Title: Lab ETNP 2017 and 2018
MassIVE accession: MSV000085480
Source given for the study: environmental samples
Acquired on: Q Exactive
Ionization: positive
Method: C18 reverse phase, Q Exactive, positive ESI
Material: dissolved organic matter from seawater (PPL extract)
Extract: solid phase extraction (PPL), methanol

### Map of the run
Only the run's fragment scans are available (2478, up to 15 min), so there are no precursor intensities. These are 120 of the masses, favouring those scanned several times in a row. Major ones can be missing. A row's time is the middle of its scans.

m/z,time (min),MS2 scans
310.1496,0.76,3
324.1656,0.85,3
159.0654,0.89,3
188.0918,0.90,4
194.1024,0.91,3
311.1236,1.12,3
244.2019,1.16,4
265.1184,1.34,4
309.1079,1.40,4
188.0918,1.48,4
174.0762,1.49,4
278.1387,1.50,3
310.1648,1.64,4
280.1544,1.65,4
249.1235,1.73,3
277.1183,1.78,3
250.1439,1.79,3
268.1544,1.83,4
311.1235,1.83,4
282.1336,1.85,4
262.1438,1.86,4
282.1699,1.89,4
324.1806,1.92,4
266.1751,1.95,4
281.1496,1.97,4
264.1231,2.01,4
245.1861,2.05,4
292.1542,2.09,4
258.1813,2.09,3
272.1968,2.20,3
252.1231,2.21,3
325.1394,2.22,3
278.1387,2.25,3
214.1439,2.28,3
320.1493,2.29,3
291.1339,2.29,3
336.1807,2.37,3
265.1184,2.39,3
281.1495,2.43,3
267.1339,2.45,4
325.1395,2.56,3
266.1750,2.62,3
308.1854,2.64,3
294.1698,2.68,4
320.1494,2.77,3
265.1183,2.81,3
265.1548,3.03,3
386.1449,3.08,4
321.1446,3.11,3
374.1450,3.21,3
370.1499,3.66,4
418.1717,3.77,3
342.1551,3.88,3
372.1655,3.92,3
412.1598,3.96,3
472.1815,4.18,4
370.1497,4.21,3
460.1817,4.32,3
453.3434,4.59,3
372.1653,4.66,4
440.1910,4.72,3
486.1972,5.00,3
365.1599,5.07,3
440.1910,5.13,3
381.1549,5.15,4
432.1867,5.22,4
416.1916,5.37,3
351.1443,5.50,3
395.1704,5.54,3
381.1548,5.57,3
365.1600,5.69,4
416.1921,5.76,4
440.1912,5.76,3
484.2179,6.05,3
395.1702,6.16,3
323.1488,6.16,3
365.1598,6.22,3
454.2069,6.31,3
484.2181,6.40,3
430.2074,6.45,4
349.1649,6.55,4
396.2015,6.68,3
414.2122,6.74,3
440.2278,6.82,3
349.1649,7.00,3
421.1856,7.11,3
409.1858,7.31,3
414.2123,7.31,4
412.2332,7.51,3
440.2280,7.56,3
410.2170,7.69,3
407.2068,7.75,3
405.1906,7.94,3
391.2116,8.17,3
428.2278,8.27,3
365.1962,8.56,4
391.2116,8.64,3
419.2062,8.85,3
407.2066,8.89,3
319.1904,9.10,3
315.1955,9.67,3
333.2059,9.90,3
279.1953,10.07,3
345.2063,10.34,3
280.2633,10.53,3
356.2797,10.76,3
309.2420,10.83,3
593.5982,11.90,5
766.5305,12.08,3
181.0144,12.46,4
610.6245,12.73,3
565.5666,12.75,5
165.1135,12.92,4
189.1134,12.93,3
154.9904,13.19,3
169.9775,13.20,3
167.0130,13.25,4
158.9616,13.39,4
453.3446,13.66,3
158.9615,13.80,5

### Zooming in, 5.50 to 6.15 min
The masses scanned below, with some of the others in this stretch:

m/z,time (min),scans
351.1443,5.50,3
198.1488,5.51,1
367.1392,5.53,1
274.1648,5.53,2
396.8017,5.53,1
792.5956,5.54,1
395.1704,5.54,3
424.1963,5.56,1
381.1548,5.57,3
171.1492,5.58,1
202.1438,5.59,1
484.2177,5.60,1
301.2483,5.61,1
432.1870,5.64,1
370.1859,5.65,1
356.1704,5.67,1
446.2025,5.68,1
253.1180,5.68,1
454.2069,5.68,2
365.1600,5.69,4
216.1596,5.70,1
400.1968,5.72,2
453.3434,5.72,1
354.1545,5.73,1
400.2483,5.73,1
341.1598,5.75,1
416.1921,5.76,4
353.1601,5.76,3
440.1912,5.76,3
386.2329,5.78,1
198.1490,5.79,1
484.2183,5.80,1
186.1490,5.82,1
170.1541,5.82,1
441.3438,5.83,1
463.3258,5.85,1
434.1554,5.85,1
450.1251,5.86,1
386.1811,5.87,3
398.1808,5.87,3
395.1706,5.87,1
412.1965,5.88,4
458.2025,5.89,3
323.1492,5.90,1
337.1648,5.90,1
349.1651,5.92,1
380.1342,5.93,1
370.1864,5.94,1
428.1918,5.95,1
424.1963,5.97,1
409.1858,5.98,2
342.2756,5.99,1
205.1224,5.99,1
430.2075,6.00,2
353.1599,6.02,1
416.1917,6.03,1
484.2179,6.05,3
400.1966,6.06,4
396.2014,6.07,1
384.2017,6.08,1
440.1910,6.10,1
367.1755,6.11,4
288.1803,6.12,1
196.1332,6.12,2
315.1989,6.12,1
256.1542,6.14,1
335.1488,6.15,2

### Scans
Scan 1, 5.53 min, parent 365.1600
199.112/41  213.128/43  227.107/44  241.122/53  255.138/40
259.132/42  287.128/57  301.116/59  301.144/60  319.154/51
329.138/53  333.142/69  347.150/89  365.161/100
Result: Likely formula C19H24O7 ([M+H]+, ion C19H25O7+). (p = 0.95).
Peak assignments:
  199.112 C14H15O+
  213.128 C15H17O+
  227.107 C15H15O2+
  241.122 C16H17O2+
  255.138 C17H19O2+
  259.132 C16H19O3+
  287.128 C17H19O4+ (C2H6O3 lost)
  301.144 C18H21O4+ (CH2O2 + H2O lost)
  319.154 C18H23O5+ (CH2O2 lost)
  329.138 C19H21O5+ (2 H2O lost)
  347.150 C19H23O6+ (H2O lost)
  365.161 C19H25O7+ precursor

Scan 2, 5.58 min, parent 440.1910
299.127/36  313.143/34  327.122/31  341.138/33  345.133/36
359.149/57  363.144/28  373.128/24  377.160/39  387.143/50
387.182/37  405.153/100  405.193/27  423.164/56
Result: Likely formula C21H26O9 ([M+NH4]+, ion C21H30NO9+). (p = 0.97).
Peak assignments:
  299.127 C18H19O4+
  313.143 C19H21O4+
  327.122 C19H19O5+
  341.138 C20H21O5+
  345.133 C19H21O6+
  359.149 C20H23O6+
  363.144 C19H23O7+ (C2H7NO2 lost)
  373.128 C20H21O7+
  377.160 C20H25O7+ (CH5NO2 lost)
  387.143 C21H23O7+ (2 H2O + NH3 lost)
  405.153 C21H25O8+ (H2O + NH3 lost)
  423.164 C21H27O9+ (NH3 lost)

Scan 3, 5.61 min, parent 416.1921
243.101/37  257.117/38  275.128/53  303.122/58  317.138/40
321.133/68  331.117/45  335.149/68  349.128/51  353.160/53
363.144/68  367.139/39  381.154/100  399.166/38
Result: Likely formula C19H26O9 ([M+NH4]+, ion C19H30NO9+). (p = 0.97).
Peak assignments:
  257.117 C16H17O3+
  275.128 C16H19O4+
  303.122 C17H19O5+
  317.138 C18H21O5+
  321.133 C17H21O6+
  331.117 C18H19O6+
  335.149 C18H23O6+
  349.128 C18H21O7+
  353.160 C18H25O7+ (CH5NO2 lost)
  363.144 C19H23O7+ (2 H2O + NH3 lost)
  367.139 C18H23O8+
  381.154 C19H25O8+ (H2O + NH3 lost)
  399.166 C19H27O9+ (NH3 lost)

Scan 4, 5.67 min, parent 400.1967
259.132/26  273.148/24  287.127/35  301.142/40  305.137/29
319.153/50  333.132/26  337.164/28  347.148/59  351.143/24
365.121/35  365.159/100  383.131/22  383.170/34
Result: Likely formula C19H26O8 ([M+NH4]+, ion C19H30NO8+). (p = 0.96).
Peak assignments:
  259.132 C16H19O3+
  273.148 C17H21O3+
  287.127 C17H19O4+
  301.142 C18H21O4+
  305.137 C17H21O5+
  319.153 C18H23O5+
  333.132 C18H21O6+
  337.164 C18H25O6+ (CH5NO2 lost)
  347.148 C19H23O6+ (2 H2O + NH3 lost)
  351.143 C18H23O7+
  365.159 C19H25O7+ (H2O + NH3 lost)
  383.170 C19H27O8+ (NH3 lost)

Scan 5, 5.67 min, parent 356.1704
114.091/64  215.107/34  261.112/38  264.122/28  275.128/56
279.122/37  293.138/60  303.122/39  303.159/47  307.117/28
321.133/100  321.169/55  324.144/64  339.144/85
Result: Composition C17H26NO7+; not identified further. (p = 1.00).
Peak assignments:
  215.107 C14H15O2+
  261.112 C15H17O4+
  264.122 C14H18NO4+ (C3H8O3 lost)
  275.128 C16H19O4+
  279.122 C15H19O5+ (C2H7NO2 lost)
  293.138 C16H21O5+ (CH5NO2 lost)
  303.122 C17H19O5+ (2 H2O + NH3 lost)
  307.117 C16H19O6+
  321.133 C17H21O6+ (H2O + NH3 lost)
  324.144 C16H22NO6+ (CH4O lost)
  339.144 C17H23O7+ (NH3 lost)

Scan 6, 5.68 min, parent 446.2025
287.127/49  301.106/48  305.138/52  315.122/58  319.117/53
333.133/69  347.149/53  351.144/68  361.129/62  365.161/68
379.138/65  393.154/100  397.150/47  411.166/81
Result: Likely formula C20H28O10 ([M+NH4]+, ion C20H32NO10+). (p = 0.90).
Peak assignments:
  287.127 C17H19O4+
  301.106 C17H17O5+
  305.138 C17H21O5+
  315.122 C18H19O5+
  319.117 C17H19O6+
  333.133 C18H21O6+
  347.149 C19H23O6+
  351.144 C18H23O7+
  361.129 C19H21O7+
  365.161 C19H25O7+
  379.138 C19H23O8+
  393.154 C20H25O8+ (2 H2O + NH3 lost)
  397.150 C19H25O9+
  411.166 C20H27O9+ (H2O + NH3 lost)

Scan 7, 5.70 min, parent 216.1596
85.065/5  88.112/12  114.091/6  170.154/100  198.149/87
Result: Likely formula C11H21NO3 ([M+H]+, ion C11H22NO3+). (p = 1.00). Class: Fatty Acyls.
Peak assignments:
  85.065 C5H9O+
  88.112 C5H14N+
  114.091 C6H12NO+
  170.154 C10H20NO+ (CH2O2 lost)
  198.149 C11H20NO2+ (H2O lost)
Possible structures for C11H21NO3 [M+H]+ (probability):
  6-oxo-6-(pentylamino)hexanoic acid, CCCCCNC(=O)CCCCC(=O)O, p=0.39
  6-(3-methylbutylamino)-6-oxohexanoic acid, CC(C)CCNC(=O)CCCCC(=O)O, p=0.19
  6-(2-methylbutylamino)-6-oxohexanoic acid, CCC(C)CNC(=O)CCCCC(=O)O, p=0.09
  none of these, p=0.33

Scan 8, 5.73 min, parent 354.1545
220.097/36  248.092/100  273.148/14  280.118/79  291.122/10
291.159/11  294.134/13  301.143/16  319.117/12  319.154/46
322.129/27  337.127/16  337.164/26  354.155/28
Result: Composition C17H24NO7+; not identified further. (p = 0.95).
Peak assignments:
  220.097 C12H14NO3+
  248.092 C13H14NO4+
  280.118 C14H18NO5+ (C3H6O2 lost)
  291.122 C16H19O5+ (CH5NO2 lost)
  294.134 C15H20NO5+ (C2H4O2 lost)
  319.117 C17H19O6+ (H2O + NH3 lost)
  322.129 C16H20NO6+ (CH4O lost)
  337.127 C17H21O7+ (NH3 lost)
  354.155 C17H24NO7+ precursor

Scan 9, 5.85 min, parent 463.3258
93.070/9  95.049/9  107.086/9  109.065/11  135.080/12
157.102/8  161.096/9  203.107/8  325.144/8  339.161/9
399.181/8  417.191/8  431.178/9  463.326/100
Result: Likely formula C23H44N4O4 ([M+Na]+, ion C23H44N4NaO4+). This ion alone may not settle the call. (p = 0.92).
Peak assignments:
  93.070 C7H9+
  95.049 C6H7O+
  107.086 C8H11+
  109.065 C7H9O+
  135.080 C9H11O+
  157.102 C12H13+
  161.096 C11H13O+
  203.107 C13H15O2+
  463.326 C23H44N4NaO4+ precursor

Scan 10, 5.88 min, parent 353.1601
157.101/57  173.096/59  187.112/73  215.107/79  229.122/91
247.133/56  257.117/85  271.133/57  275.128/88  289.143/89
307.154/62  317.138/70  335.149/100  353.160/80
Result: Composition C18H25O7+; not identified further. (p = 1.00).
Peak assignments:
  157.101 C12H13+
  173.096 C12H13O+
  187.112 C13H15O+
  215.107 C14H15O2+
  229.122 C15H17O2+
  247.133 C15H19O3+
  257.117 C16H17O3+
  271.133 C17H19O3+
  275.128 C16H19O4+ (C2H6O3 lost)
  289.143 C17H21O4+ (CH2O2 + H2O lost)
  307.154 C17H23O5+ (CH2O2 lost)
  317.138 C18H21O5+ (2 H2O lost)
  335.149 C18H23O6+ (H2O lost)
  353.160 C18H25O7+ precursor

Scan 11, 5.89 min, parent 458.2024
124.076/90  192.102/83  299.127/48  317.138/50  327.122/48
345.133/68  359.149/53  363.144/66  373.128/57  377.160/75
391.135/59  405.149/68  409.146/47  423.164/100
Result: Composition C21H32NO10+; not identified further. (p = 1.00).
Peak assignments:
  192.102 C11H14NO2+
  299.127 C18H19O4+
  317.138 C18H21O5+
  327.122 C19H19O5+
  345.133 C19H21O6+
  359.149 C20H23O6+
  363.144 C19H23O7+
  373.128 C20H21O7+
  377.160 C20H25O7+
  423.164 C21H27O9+ (H2O + NH3 lost)

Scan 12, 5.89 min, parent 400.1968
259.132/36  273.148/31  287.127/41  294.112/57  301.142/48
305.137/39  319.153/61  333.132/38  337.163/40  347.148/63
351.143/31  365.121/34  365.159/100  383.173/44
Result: Likely formula C19H26O8 ([M+NH4]+, ion C19H30NO8+). (p = 0.97).
Peak assignments:
  259.132 C16H19O3+
  273.148 C17H21O3+
  287.127 C17H19O4+
  301.142 C18H21O4+
  305.137 C17H21O5+
  319.153 C18H23O5+
  333.132 C18H21O6+
  337.163 C18H25O6+ (CH5NO2 lost)
  347.148 C19H23O6+ (2 H2O + NH3 lost)
  351.143 C18H23O7+
  365.159 C19H25O7+ (H2O + NH3 lost)

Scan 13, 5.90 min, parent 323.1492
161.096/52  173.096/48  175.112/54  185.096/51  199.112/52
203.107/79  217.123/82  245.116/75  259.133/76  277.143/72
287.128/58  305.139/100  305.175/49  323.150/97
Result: Composition C17H23O6+; not identified further. (p = 1.00).
Peak assignments:
  161.096 C11H13O+
  173.096 C12H13O+
  175.112 C12H15O+
  185.096 C13H13O+
  199.112 C14H15O+
  203.107 C13H15O2+
  217.123 C14H17O2+
  245.116 C15H17O3+ (C2H6O3 lost)
  259.133 C16H19O3+ (CH2O2 + H2O lost)
  277.143 C16H21O4+ (CH2O2 lost)
  287.128 C17H19O4+ (2 H2O lost)
  305.139 C17H21O5+ (H2O lost)
  323.150 C17H23O6+ precursor

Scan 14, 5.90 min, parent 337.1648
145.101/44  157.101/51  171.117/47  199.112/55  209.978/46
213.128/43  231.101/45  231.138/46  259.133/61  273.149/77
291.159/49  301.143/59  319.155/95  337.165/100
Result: Composition C18H25O6+; not identified further. (p = 1.00).
Peak assignments:
  145.101 C11H13+
  157.101 C12H13+
  171.117 C13H15+
  199.112 C14H15O+
  213.128 C15H17O+
  231.101 C14H15O3+
  231.138 C15H19O2+
  259.133 C16H19O3+ (C2H6O3 lost)
  273.149 C17H21O3+ (CH2O2 + H2O lost)
  291.159 C17H23O4+ (CH2O2 lost)
  301.143 C18H21O4+ (2 H2O lost)
  319.155 C18H23O5+ (H2O lost)
  337.165 C18H25O6+ precursor

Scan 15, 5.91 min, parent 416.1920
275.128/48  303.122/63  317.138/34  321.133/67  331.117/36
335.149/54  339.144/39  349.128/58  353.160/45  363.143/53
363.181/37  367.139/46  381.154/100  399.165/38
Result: Likely formula C19H26O9 ([M+NH4]+, ion C19H30NO9+). (p = 0.98).
Peak assignments:
  275.128 C16H19O4+
  303.122 C17H19O5+
  317.138 C18H21O5+
  321.133 C17H21O6+
  331.117 C18H19O6+
  335.149 C18H23O6+
  339.144 C17H23O7+ (C2H7NO2 lost)
  349.128 C18H21O7+
  353.160 C18H25O7+ (CH5NO2 lost)
  363.143 C19H23O7+ (2 H2O + NH3 lost)
  367.139 C18H23O8+
  381.154 C19H25O8+ (H2O + NH3 lost)
  399.165 C19H27O9+ (NH3 lost)

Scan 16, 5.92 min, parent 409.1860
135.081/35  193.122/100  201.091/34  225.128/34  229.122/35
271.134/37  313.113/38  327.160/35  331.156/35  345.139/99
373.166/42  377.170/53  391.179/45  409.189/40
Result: Likely formula C21H28O8 ([M+H]+, ion C21H29O8+). (p = 0.92).
Peak assignments:
  135.081 C9H11O+
  193.122 C12H17O2+
  201.091 C13H13O2+
  225.128 C16H17O+
  229.122 C15H17O2+
  271.134 C17H19O3+
  327.160 C20H23O4+
  373.166 C21H25O6+ (2 H2O lost)
  409.189 C21H29O8+ precursor

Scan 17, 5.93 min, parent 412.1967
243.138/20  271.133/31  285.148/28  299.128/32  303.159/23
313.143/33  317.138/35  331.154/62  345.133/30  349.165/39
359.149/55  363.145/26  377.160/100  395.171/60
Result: Likely formula C20H26O8 ([M+NH4]+, ion C20H30NO8+). (p = 0.97).
Peak assignments:
  243.138 C16H19O2+
  271.133 C17H19O3+
  285.148 C18H21O3+
  299.128 C18H19O4+
  303.159 C18H23O4+
  313.143 C19H21O4+
  317.138 C18H21O5+
  331.154 C19H23O5+
  345.133 C19H21O6+
  349.165 C19H25O6+ (CH5NO2 lost)
  359.149 C20H23O6+ (2 H2O + NH3 lost)
  363.145 C19H23O7+
  377.160 C20H25O7+ (H2O + NH3 lost)
  395.171 C20H27O8+ (NH3 lost)

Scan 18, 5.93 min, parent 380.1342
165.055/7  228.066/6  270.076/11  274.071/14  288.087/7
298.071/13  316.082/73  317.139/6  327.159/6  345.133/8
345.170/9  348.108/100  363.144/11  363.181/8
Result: Likely formula C18H21NO8 ([M+H]+, ion C18H22NO8+). (p = 0.97).
Peak assignments:
  165.055 C9H9O3+
  228.066 C13H10NO3+
  270.076 C15H12NO4+
  274.071 C14H12NO5+
  288.087 C15H14NO5+ (C3H8O3 lost)
  298.071 C16H12NO5+
  316.082 C16H14NO6+
  348.108 C17H18NO7+ (CH4O lost)

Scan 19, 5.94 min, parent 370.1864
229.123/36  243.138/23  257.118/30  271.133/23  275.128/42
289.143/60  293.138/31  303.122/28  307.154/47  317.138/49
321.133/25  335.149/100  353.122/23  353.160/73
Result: Likely formula C18H24O7 ([M+NH4]+, ion C18H28NO7+). (p = 0.96).
Peak assignments:
  229.123 C15H17O2+
  243.138 C16H19O2+
  257.118 C16H17O3+
  271.133 C17H19O3+
  275.128 C16H19O4+
  289.143 C17H21O4+
  293.138 C16H21O5+ (C2H7NO2 lost)
  303.122 C17H19O5+
  307.154 C17H23O5+ (CH5NO2 lost)
  317.138 C18H21O5+ (2 H2O + NH3 lost)
  321.133 C17H21O6+
  335.149 C18H23O6+ (H2O + NH3 lost)
  353.160 C18H25O7+ (NH3 lost)

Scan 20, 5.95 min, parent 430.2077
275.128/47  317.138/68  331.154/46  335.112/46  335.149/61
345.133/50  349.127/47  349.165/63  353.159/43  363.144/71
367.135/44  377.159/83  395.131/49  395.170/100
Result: Composition C20H32NO9+; not identified further. (p = 1.00).
Peak assignments:
  317.138 C18H21O5+
  331.154 C19H23O5+
  335.112 C17H19O7+
  335.149 C18H23O6+
  345.133 C19H21O6+
  349.127 C18H21O7+
  349.165 C19H25O6+
  353.159 C18H25O7+ (C2H7NO2 lost)
  363.144 C19H23O7+
  377.159 C20H25O7+ (2 H2O + NH3 lost)
  395.170 C20H27O8+ (H2O + NH3 lost)

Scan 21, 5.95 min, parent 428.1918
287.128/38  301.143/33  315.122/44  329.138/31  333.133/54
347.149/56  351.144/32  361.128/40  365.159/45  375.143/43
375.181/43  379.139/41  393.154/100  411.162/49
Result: Likely formula C20H26O9 ([M+NH4]+, ion C20H30NO9+). (p = 0.97).
Peak assignments:
  287.128 C17H19O4+
  301.143 C18H21O4+
  315.122 C18H19O5+
  329.138 C19H21O5+
  333.133 C18H21O6+
  347.149 C19H23O6+
  351.144 C18H23O7+ (C2H7NO2 lost)
  361.128 C19H21O7+
  365.159 C19H25O7+ (CH5NO2 lost)
  375.143 C20H23O7+ (2 H2O + NH3 lost)
  379.139 C19H23O8+
  393.154 C20H25O8+ (H2O + NH3 lost)

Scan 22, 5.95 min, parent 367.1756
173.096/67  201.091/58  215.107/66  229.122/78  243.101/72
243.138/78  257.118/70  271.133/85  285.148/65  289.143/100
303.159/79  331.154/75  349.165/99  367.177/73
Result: Composition C19H27O7+; not identified further. (p = 1.00).
Peak assignments:
  173.096 C12H13O+
  201.091 C13H13O2+
  215.107 C14H15O2+
  229.122 C15H17O2+
  243.138 C16H19O2+
  257.118 C16H17O3+
  271.133 C17H19O3+
  285.148 C18H21O3+
  289.143 C17H21O4+ (C2H6O3 lost)
  303.159 C18H23O4+ (CH2O2 + H2O lost)
  331.154 C19H23O5+ (2 H2O lost)
  349.165 C19H25O6+ (H2O lost)
  367.177 C19H27O7+ precursor

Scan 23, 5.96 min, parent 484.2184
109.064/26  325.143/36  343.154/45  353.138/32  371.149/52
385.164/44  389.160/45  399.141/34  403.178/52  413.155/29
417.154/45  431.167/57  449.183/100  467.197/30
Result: Composition C23H34NO10+; not identified further. (p = 0.99).
Peak assignments:
  109.064 C7H9O+
  325.143 C20H21O4+
  343.154 C20H23O5+
  353.138 C21H21O5+
  371.149 C21H23O6+
  385.164 C22H25O6+
  389.160 C21H25O7+
  417.154 C22H25O8+
  449.183 C23H29O9+ (H2O + NH3 lost)

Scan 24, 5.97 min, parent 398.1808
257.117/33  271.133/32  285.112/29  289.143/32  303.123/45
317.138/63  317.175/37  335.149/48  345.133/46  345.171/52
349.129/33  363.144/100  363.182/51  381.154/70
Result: Likely formula C19H24O8 ([M+NH4]+, ion C19H28NO8+). (p = 0.99).
Peak assignments:
  257.117 C16H17O3+
  271.133 C17H19O3+
  285.112 C17H17O4+
  289.143 C17H21O4+
  303.123 C17H19O5+
  317.138 C18H21O5+
  335.149 C18H23O6+ (CH5NO2 lost)
  345.133 C19H21O6+ (2 H2O + NH3 lost)
  349.129 C18H21O7+
  363.144 C19H23O7+ (H2O + NH3 lost)
  381.154 C19H25O8+ (NH3 lost)

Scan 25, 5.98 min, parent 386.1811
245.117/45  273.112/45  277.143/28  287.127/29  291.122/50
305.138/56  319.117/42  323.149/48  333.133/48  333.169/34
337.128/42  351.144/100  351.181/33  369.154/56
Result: Likely formula C18H24O8 ([M+NH4]+, ion C18H28NO8+). (p = 0.98).
Peak assignments:
  245.117 C15H17O3+
  273.112 C16H17O4+
  277.143 C16H21O4+
  287.127 C17H19O4+
  291.122 C16H19O5+
  305.138 C17H21O5+
  319.117 C17H19O6+
  323.149 C17H23O6+ (CH5NO2 lost)
  333.133 C18H21O6+ (2 H2O + NH3 lost)
  337.128 C17H21O7+
  351.144 C18H23O7+ (H2O + NH3 lost)
  369.154 C18H25O8+ (NH3 lost)

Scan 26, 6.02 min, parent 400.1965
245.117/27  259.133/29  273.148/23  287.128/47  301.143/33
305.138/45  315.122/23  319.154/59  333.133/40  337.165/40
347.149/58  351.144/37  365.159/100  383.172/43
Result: Likely formula C19H26O8 ([M+NH4]+, ion C19H30NO8+). (p = 0.97).
Peak assignments:
  259.133 C16H19O3+
  273.148 C17H21O3+
  287.128 C17H19O4+
  301.143 C18H21O4+
  305.138 C17H21O5+
  315.122 C18H19O5+
  319.154 C18H23O5+
  333.133 C18H21O6+
  337.165 C18H25O6+ (CH5NO2 lost)
  347.149 C19H23O6+ (2 H2O + NH3 lost)
  351.144 C18H23O7+
  365.159 C19H25O7+ (H2O + NH3 lost)
  383.172 C19H27O8+ (NH3 lost)

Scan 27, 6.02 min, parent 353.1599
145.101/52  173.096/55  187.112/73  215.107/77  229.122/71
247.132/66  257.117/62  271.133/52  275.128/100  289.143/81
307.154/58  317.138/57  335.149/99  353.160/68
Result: Composition C18H25O7+; not identified further. (p = 1.00).
Peak assignments:
  145.101 C11H13+
  173.096 C12H13O+
  187.112 C13H15O+
  215.107 C14H15O2+
  229.122 C15H17O2+
  247.132 C15H19O3+
  257.117 C16H17O3+
  271.133 C17H19O3+
  275.128 C16H19O4+ (C2H6O3 lost)
  289.143 C17H21O4+ (CH2O2 + H2O lost)
  307.154 C17H23O5+ (CH2O2 lost)
  317.138 C18H21O5+ (2 H2O lost)
  335.149 C18H23O6+ (H2O lost)
  353.160 C18H25O7+ precursor

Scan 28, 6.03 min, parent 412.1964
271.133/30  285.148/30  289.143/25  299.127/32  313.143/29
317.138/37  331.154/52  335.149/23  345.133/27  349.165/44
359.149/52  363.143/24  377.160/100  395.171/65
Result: Likely formula C20H26O8 ([M+NH4]+, ion C20H30NO8+). (p = 0.97).
Peak assignments:
  271.133 C17H19O3+
  285.148 C18H21O3+
  289.143 C17H21O4+
  299.127 C18H19O4+
  313.143 C19H21O4+
  317.138 C18H21O5+
  331.154 C19H23O5+
  335.149 C18H23O6+ (C2H7NO2 lost)
  345.133 C19H21O6+
  349.165 C19H25O6+ (CH5NO2 lost)
  359.149 C20H23O6+ (2 H2O + NH3 lost)
  363.143 C19H23O7+
  377.160 C20H25O7+ (H2O + NH3 lost)
  395.171 C20H27O8+ (NH3 lost)

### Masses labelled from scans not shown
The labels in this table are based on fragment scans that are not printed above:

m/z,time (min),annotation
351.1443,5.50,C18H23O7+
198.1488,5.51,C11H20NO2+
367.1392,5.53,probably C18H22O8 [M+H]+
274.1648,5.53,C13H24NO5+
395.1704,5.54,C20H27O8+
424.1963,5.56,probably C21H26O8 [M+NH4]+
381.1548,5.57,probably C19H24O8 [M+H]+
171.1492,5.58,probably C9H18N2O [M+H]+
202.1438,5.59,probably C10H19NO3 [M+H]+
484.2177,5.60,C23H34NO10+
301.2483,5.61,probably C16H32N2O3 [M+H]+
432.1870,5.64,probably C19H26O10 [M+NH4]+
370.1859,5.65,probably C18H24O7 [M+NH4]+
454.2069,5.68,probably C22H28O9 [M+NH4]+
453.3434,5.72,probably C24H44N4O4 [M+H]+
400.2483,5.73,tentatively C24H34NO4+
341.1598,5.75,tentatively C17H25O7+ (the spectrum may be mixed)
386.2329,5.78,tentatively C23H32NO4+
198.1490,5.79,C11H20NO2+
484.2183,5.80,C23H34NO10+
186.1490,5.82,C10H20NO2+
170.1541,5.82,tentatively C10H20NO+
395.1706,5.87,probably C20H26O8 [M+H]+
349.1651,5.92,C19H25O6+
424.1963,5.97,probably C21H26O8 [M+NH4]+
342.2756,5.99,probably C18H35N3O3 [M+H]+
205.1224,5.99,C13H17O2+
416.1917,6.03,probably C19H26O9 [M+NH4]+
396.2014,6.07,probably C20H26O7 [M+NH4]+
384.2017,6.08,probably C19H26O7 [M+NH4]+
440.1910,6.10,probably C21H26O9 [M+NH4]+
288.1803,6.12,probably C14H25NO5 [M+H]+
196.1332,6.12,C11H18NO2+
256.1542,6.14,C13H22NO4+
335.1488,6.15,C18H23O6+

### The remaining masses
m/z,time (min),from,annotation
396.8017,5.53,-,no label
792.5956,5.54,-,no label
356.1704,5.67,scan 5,C17H26NO7+
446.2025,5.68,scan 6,probably C20H28O10 [M+NH4]+
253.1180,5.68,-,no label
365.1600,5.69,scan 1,probably C19H24O7 [M+H]+
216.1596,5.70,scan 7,probably C11H21NO3 [M+H]+
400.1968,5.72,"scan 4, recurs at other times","probably C19H26O8 [M+NH4]+ (perhaps background, or a peak's tail)"
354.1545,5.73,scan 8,C17H24NO7+
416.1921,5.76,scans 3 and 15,probably C19H26O9 [M+NH4]+
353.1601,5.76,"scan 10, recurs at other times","C18H25O7+ (perhaps background, or a peak's tail)"
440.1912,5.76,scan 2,probably C21H26O9 [M+NH4]+
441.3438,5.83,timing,probably [M+H]+ of the molecule that gives 463.3258 (C23H44N4O4)
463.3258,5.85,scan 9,probably C23H44N4O4 [M+Na]+
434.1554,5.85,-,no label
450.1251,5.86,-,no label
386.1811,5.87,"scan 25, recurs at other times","probably C18H24O8 [M+NH4]+ (perhaps background, or a peak's tail)"
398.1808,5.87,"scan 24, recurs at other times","probably C19H24O8 [M+NH4]+ (perhaps background, or a peak's tail)"
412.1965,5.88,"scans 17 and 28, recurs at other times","probably C20H26O8 [M+NH4]+ (perhaps background, or a peak's tail)"
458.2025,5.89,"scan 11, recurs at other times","C21H32NO10+ (perhaps background, or a peak's tail)"
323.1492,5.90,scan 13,C17H23O6+
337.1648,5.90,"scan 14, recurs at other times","C18H25O6+ (perhaps background, or a peak's tail)"
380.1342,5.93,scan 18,probably C18H21NO8 [M+H]+
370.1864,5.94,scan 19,probably C18H24O7 [M+NH4]+
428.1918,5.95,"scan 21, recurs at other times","probably C20H26O9 [M+NH4]+ (perhaps background, or a peak's tail)"
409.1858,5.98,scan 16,probably C21H28O8 [M+H]+
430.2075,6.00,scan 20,C20H32NO9+
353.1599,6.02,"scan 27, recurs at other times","C18H25O7+ (perhaps background, or a peak's tail)"
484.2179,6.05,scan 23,C23H34NO10+
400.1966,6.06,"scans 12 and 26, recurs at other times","probably C19H26O8 [M+NH4]+ (perhaps background, or a peak's tail)"
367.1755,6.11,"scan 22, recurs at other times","C19H27O7+ (perhaps background, or a peak's tail)"
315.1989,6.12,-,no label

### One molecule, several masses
- At 5.85 min, 2 masses probably come from one molecule, C23H44N4O4: 463.3258 [M+Na]+ and 441.3438 [M+H]+.